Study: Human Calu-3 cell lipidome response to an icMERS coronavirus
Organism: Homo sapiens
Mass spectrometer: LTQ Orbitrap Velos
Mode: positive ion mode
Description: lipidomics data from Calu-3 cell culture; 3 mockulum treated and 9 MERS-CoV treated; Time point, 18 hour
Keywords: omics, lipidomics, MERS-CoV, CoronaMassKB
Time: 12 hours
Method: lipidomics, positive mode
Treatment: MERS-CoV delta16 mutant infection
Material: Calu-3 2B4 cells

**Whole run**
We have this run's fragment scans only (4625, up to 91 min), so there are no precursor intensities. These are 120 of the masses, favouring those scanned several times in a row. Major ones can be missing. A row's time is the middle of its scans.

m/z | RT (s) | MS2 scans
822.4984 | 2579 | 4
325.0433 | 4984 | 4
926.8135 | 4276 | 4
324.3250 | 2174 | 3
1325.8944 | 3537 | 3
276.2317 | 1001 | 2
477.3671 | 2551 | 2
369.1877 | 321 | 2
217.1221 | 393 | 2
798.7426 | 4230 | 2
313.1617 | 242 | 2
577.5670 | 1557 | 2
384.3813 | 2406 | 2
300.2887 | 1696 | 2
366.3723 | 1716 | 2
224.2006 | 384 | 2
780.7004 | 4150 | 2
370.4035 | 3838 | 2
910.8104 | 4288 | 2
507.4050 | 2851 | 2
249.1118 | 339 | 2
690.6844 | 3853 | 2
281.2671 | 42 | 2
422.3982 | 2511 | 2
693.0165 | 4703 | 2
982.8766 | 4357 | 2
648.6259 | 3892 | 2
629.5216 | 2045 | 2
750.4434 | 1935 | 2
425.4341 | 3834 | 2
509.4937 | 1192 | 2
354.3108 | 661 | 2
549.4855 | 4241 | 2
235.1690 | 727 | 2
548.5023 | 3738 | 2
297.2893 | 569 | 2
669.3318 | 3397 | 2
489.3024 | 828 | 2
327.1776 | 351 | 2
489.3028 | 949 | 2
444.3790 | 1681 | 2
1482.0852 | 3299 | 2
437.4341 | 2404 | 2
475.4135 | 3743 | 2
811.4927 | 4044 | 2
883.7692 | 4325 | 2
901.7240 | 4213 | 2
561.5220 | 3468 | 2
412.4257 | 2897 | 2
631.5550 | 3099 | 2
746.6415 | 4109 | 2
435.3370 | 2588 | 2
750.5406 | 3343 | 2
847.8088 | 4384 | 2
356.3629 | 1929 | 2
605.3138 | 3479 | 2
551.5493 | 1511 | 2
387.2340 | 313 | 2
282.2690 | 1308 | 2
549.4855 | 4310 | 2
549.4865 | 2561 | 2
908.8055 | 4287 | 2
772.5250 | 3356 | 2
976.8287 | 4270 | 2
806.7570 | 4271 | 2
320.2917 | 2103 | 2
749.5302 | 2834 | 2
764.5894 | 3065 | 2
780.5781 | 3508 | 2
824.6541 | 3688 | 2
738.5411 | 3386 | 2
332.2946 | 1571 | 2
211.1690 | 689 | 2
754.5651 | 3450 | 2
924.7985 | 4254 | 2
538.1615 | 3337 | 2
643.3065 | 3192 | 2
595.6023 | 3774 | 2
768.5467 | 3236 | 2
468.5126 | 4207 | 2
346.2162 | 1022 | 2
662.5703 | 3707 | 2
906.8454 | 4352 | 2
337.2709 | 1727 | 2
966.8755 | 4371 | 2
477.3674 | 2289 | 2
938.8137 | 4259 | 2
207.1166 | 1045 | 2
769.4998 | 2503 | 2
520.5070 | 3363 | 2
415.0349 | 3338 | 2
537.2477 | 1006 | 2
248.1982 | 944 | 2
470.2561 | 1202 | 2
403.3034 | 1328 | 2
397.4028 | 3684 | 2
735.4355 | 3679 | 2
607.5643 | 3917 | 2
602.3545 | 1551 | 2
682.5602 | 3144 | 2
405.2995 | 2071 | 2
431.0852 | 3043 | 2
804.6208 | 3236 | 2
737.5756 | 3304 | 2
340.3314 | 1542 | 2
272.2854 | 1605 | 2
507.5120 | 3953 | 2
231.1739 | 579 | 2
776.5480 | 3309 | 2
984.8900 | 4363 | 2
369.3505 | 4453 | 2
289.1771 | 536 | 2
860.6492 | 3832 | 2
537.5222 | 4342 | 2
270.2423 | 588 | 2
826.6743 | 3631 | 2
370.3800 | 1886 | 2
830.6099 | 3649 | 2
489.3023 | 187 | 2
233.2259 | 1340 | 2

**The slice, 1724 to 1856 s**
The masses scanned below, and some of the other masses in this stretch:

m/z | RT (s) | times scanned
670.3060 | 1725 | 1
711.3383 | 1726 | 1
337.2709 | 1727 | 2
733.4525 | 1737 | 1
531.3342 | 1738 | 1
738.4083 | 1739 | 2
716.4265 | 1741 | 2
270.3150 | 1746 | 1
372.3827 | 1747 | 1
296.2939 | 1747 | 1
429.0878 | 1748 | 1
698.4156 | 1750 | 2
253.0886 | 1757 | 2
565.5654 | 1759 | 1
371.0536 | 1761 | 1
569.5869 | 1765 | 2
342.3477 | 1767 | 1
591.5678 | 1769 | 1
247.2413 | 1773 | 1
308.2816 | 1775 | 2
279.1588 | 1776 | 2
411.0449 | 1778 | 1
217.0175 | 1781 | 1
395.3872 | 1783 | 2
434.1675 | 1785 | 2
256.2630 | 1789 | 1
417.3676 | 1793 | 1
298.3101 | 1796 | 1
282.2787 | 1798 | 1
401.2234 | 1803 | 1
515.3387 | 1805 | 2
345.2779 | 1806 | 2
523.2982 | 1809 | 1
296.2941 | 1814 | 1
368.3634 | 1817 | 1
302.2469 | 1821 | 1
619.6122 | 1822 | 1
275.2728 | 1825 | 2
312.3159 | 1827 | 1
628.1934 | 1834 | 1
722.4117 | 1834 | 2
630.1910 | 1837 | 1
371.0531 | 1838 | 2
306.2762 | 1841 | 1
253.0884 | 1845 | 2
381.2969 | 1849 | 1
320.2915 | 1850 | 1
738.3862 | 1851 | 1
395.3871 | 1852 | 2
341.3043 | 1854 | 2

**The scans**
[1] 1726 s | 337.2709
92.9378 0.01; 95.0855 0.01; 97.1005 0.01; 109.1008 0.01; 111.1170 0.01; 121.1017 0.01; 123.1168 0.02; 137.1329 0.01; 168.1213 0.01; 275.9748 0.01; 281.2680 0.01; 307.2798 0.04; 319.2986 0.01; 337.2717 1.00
Best ion formula, uncertain: C19H38NaO3+. This ion alone may not settle the call. Estimated probability 0.81.
Assigned peaks: 337.2717 C19H38NaO3+ (precursor); 137.1329 C10H17+; 123.1168 C9H15+; 121.1017 C9H13+; 111.1170 C8H15+; 109.1008 C8H13+; 97.1005 C7H13+; 95.0855 C7H11+

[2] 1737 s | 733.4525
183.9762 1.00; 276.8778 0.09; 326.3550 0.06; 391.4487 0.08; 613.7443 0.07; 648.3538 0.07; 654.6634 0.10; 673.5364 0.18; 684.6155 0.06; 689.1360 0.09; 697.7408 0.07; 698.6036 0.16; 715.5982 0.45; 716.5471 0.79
Best ion formula, uncertain: C41H65O11+. A better scan would help confirm this. Some main peaks are unassigned, so the spectrum may be mixed.

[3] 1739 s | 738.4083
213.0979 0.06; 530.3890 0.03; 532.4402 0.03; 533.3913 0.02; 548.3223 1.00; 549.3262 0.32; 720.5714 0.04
Ranked ion formulas (unconfirmed): C35H66NO11P2+ 0.13.

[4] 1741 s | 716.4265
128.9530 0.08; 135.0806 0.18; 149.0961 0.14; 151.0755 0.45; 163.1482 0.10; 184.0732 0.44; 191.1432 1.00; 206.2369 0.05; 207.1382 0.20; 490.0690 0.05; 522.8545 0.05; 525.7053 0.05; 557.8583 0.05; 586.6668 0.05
Fragments with one fitting formula: 163.1482 C12H19+, 149.0961 C10H13O+, 135.0806 C9H11O+.

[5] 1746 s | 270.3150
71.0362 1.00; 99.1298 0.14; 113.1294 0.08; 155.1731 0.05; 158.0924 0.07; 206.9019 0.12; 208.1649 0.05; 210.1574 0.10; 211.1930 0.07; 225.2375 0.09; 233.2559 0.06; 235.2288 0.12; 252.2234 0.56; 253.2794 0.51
Best ion formula, uncertain: C18H40N+. Some main peaks are unassigned, so the spectrum may be mixed.

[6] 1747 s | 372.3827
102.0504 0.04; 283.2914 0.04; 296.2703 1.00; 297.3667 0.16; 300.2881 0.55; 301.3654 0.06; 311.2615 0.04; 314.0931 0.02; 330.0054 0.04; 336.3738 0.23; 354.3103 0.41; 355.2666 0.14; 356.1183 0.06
Best ion formula, uncertain: C23H50NO2+. A better scan would help confirm this.

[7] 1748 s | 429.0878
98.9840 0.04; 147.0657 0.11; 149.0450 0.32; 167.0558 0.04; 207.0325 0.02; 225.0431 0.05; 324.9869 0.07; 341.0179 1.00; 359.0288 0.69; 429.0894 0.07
Reads as siloxane background ion. Estimated probability 0.95.

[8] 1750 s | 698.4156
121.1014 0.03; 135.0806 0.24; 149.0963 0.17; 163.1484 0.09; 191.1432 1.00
Fragments with one fitting formula: 163.1484 C12H19+, 149.0963 C10H13O+, 135.0806 C9H11O+. Ranked ion formulas (unconfirmed): C40H61NO7P+ 0.21.

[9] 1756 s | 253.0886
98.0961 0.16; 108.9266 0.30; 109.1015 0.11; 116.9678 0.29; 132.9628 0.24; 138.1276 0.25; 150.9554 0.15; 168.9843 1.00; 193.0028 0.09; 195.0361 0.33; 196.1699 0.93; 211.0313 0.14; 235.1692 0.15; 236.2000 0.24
Fragments with one fitting formula: 109.1015 C8H13+.

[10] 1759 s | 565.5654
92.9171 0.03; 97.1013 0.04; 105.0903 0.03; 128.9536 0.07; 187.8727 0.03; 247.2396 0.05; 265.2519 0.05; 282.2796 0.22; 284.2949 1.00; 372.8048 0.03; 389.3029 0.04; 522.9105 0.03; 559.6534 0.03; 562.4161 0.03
Ranked ion formulas (unconfirmed): C36H73N2O2+ 0.20.

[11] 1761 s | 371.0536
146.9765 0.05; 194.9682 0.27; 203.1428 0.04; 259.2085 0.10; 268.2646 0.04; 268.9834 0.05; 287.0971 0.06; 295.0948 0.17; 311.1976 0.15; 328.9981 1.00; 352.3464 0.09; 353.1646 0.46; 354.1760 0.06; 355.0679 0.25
Reads as metal adduct ion. A better scan would help confirm this. Estimated probability 0.75.

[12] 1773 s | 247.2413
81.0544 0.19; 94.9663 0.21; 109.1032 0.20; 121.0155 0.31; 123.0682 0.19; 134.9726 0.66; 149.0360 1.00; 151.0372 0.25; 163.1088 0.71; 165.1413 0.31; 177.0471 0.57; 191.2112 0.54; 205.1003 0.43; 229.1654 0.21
Composition C18H31+; not identified further. A better scan would help confirm this. Some main peaks are unassigned, so the spectrum may be mixed.

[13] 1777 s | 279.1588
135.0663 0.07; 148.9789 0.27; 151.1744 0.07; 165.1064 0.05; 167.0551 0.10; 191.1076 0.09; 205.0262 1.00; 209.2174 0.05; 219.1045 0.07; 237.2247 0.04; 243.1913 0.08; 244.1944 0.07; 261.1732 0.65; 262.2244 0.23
Best ion formula, uncertain: C16H23O4+. A better scan would help confirm this. Some main peaks are unassigned, so the spectrum may be mixed.

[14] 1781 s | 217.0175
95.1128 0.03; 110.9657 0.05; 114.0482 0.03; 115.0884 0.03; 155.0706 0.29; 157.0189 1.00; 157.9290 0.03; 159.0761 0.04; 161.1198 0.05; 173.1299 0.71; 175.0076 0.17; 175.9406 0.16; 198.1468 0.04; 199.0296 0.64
Precursor loses C2H2O to 175.0076.

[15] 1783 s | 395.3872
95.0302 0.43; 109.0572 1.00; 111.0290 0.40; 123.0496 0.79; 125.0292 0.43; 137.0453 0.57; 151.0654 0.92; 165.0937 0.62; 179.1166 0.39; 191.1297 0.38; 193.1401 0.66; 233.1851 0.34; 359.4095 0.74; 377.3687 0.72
Best ion formula, uncertain: C26H51O2+. A better scan would help confirm this. Some main peaks are unassigned, so the spectrum may be mixed.

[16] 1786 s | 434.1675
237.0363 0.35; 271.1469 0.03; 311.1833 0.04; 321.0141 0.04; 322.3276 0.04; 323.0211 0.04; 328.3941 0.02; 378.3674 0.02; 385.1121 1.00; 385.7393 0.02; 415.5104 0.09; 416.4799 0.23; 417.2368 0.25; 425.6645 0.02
Best ion formula, uncertain: C22H23F3N3O3+.

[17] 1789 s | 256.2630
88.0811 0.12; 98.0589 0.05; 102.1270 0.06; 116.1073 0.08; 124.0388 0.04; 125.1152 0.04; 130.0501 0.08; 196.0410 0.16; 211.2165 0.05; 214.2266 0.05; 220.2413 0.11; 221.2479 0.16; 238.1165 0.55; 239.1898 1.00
Best ion formula, uncertain: C16H34NO+. Some main peaks are unassigned, so the spectrum may be mixed.

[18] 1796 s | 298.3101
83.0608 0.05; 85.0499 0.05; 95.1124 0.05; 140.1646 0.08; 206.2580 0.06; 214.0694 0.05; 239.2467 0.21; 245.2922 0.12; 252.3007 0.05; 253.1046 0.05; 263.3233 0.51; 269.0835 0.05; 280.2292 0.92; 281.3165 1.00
Best ion formula, uncertain: C19H40NO+. Some main peaks are unassigned, so the spectrum may be mixed.

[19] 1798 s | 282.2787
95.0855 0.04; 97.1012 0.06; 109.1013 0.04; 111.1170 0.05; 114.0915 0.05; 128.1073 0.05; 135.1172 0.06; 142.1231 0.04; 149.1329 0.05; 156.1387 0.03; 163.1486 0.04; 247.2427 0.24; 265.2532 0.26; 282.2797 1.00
A weak lead: FA 18:1 amide, C18H35NO, [M+H]+. Estimated probability 0.61.
Assigned peaks: 282.2797 C18H36NO+ (precursor); 265.2532 C18H33O+ (loss of NH3); 247.2427 C18H31+ (loss of H2O + NH3); 156.1387 C9H18NO+ (loss of C9H18); 149.1329 C11H17+; 142.1231 C8H16NO+ (loss of C10H20); 135.1172 C10H15+; 128.1073 C7H14NO+ (loss of C11H22); 114.0915 C6H12NO+ (loss of C12H24); 111.1170 C8H15+ (loss of C10H21NO); 109.1013 C8H13+ (loss of C10H23NO); 97.1012 C7H13+ (loss of C11H23NO); 95.0855 C7H11+ (loss of C11H25NO)

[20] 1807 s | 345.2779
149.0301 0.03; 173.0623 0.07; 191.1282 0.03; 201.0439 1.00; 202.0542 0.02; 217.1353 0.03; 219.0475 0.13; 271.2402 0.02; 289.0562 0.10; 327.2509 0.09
Composition C23H37O2+; not identified further. A better scan would help confirm this. Some main peaks are unassigned, so the spectrum may be mixed.

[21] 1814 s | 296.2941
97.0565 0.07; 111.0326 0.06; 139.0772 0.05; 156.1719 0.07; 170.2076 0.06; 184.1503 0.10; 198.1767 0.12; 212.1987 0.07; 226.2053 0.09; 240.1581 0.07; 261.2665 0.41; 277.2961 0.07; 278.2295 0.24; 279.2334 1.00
Best ion formula, uncertain: C19H38NO+. A better scan would help confirm this. Some main peaks are unassigned, so the spectrum may be mixed.

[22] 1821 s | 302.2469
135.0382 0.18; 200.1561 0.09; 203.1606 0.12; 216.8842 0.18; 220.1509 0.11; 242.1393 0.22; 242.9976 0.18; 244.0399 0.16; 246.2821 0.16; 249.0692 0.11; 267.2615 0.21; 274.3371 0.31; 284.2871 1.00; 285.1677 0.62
Best ion formula, uncertain: C20H32NO+.

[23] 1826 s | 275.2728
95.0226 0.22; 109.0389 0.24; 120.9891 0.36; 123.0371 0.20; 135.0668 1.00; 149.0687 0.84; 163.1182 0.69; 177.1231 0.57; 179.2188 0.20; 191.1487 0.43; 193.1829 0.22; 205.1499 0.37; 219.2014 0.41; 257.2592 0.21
Composition C20H35+; not identified further. A better scan would help confirm this. Some main peaks are unassigned, so the spectrum may be mixed.

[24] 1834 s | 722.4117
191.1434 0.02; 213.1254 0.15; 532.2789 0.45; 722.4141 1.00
Tentatively Antioxidant TH-1790, Cc1cc(C(C)(C)C)c(O)c(C)c1Cn1c(=O)n(Cc2c(C)cc(C(C)(C)C)c(O)c2C)c(=O)n(Cc2c(C)cc(C(C)(C)C)c(O)c2C)c1=O (C42H57N3O6, [M+Na]+). Estimated probability 0.57. Likely class: Benzene and substituted derivatives.
Assigned peaks: 722.4141 C42H57N3NaO6+ (precursor); 532.2789 C29H39N3NaO5+ (loss of C13H18O); 213.1254 C13H18NaO+; 191.1434 C13H19O+
Possible structures for C42H57N3O6 [M+Na]+ (probability): Antioxidant TH-1790, Cc1cc(C(C)(C)C)c(O)c(C)c1Cn1c(=O)n(Cc2c(C)cc(C(C)(C)C)c(O)c2C)c(=O)n(Cc2c(C)cc(C(C)(C)C)c(O)c2C)c1=O (0.57); CCc1cc(Cn2c(=O)n(Cc3cc(CC)c(O)c(C(C)(C)C)c3)c(=O)n(Cc3cc(CC)c(O)c(C(C)(C)C)c3)c2=O)cc(C(C)(C)C)c1O (0.04); CC(C)c1cc(Cn2c(=O)n(Cc3cc(C(C)C)c(O)c(C(C)C)c3)c(=O)n(Cc3cc(C(C)C)c(O)c(C(C)C)c3)c2=O)cc(C(C)C)c1O (0.04); other (0.35)

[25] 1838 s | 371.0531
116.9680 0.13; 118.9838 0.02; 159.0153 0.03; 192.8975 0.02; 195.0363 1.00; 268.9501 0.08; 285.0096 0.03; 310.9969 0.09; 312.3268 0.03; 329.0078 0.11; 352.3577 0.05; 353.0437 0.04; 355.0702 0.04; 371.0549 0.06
Reads as metal adduct ion. A better scan would help confirm this. Estimated probability 0.76.

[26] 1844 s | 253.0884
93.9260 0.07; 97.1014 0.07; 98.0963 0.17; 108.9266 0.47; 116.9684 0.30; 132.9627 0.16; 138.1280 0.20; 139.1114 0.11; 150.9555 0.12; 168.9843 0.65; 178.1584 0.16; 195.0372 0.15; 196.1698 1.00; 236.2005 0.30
Fragments with one fitting formula: 97.1014 C7H13+.

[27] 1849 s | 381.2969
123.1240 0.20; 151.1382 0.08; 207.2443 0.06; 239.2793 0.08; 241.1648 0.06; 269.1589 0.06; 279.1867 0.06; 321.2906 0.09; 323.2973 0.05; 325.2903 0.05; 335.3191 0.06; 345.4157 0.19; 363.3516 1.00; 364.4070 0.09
Best ion formula, uncertain: C21H42NaO4+. This ion alone may not settle the call.

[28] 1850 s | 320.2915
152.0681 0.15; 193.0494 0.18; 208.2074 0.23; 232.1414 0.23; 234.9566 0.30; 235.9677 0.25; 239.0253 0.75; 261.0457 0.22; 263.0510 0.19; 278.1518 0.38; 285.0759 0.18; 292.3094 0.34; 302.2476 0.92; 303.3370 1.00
Best ion formula, uncertain: C19H39NNaO+. This ion alone may not settle the call. Some main peaks are unassigned, so the spectrum may be mixed.

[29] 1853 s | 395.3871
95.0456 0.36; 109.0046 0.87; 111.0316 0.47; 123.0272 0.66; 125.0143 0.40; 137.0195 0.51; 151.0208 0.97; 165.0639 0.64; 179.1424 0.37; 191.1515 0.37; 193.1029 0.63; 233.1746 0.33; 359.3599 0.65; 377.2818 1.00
Composition C26H51O2+; not identified further. A better scan would help confirm this. Some main peaks are unassigned, so the spectrum may be mixed.

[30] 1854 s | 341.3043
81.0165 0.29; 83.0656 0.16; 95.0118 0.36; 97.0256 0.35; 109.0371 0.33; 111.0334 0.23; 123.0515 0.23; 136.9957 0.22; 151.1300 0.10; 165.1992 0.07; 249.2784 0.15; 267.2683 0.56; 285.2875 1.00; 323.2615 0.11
Best ion formula, uncertain: C21H41O3+. Some main peaks are unassigned, so the spectrum may be mixed.

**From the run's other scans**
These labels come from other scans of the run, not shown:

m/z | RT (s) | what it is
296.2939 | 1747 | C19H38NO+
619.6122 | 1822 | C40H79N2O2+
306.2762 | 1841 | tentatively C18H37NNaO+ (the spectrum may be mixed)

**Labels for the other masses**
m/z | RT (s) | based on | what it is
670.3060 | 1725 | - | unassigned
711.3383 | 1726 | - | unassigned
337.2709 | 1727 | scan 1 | tentatively C19H38NaO3+
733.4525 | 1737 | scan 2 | tentatively C41H65O11+ (the spectrum may be mixed)
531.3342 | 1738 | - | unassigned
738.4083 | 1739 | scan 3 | unassigned
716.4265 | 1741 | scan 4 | unassigned
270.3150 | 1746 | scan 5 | tentatively C18H40N+ (the spectrum may be mixed)
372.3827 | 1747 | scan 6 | tentatively C23H50NO2+
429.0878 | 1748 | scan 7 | probably a siloxane background ion
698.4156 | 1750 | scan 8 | unassigned
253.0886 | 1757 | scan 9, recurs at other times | unassigned (perhaps background, or a peak's tail)
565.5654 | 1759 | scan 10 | unassigned
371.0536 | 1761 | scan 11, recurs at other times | probably a metal adduct ion (perhaps background, or a peak's tail)
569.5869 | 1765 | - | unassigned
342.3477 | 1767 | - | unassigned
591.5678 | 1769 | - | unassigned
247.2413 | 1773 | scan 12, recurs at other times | probably C18H31+ (the spectrum may be mixed) (perhaps background, or a peak's tail)
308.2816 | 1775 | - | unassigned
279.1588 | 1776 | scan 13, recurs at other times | tentatively C16H23O4+ (the spectrum may be mixed) (perhaps background, or a peak's tail)
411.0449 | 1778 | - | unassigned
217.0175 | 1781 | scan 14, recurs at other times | unassigned (perhaps background, or a peak's tail)
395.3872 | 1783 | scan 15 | tentatively C26H51O2+ (the spectrum may be mixed)
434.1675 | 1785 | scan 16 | tentatively C22H23F3N3O3+
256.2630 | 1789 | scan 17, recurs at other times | tentatively C16H34NO+ (the spectrum may be mixed) (perhaps background, or a peak's tail)
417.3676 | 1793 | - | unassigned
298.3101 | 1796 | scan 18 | tentatively C19H40NO+ (the spectrum may be mixed)
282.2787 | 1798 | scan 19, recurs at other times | tentatively FA 18:1 amide, C18H35NO [M+H]+, usually a lab contaminant (perhaps background, or a peak's tail)
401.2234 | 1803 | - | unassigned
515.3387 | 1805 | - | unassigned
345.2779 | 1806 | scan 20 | probably C23H37O2+ (the spectrum may be mixed)
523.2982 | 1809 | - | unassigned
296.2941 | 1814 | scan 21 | tentatively C19H38NO+ (the spectrum may be mixed)
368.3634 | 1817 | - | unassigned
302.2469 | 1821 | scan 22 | tentatively C20H32NO+
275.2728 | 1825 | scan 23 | probably C20H35+ (the spectrum may be mixed)
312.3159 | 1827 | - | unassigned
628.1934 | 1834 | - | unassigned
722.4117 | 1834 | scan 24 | tentatively Antioxidant TH-1790, C42H57N3O6 [M+Na]+, usually a lab contaminant
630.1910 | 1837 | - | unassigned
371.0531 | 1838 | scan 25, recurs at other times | probably a metal adduct ion (perhaps background, or a peak's tail)
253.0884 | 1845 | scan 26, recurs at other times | unassigned (perhaps background, or a peak's tail)
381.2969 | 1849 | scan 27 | tentatively C21H42NaO4+
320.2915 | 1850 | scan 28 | tentatively C19H39NNaO+ (the spectrum may be mixed)
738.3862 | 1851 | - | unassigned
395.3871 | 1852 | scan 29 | probably C26H51O2+ (the spectrum may be mixed)
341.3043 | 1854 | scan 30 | tentatively C21H41O3+ (the spectrum may be mixed)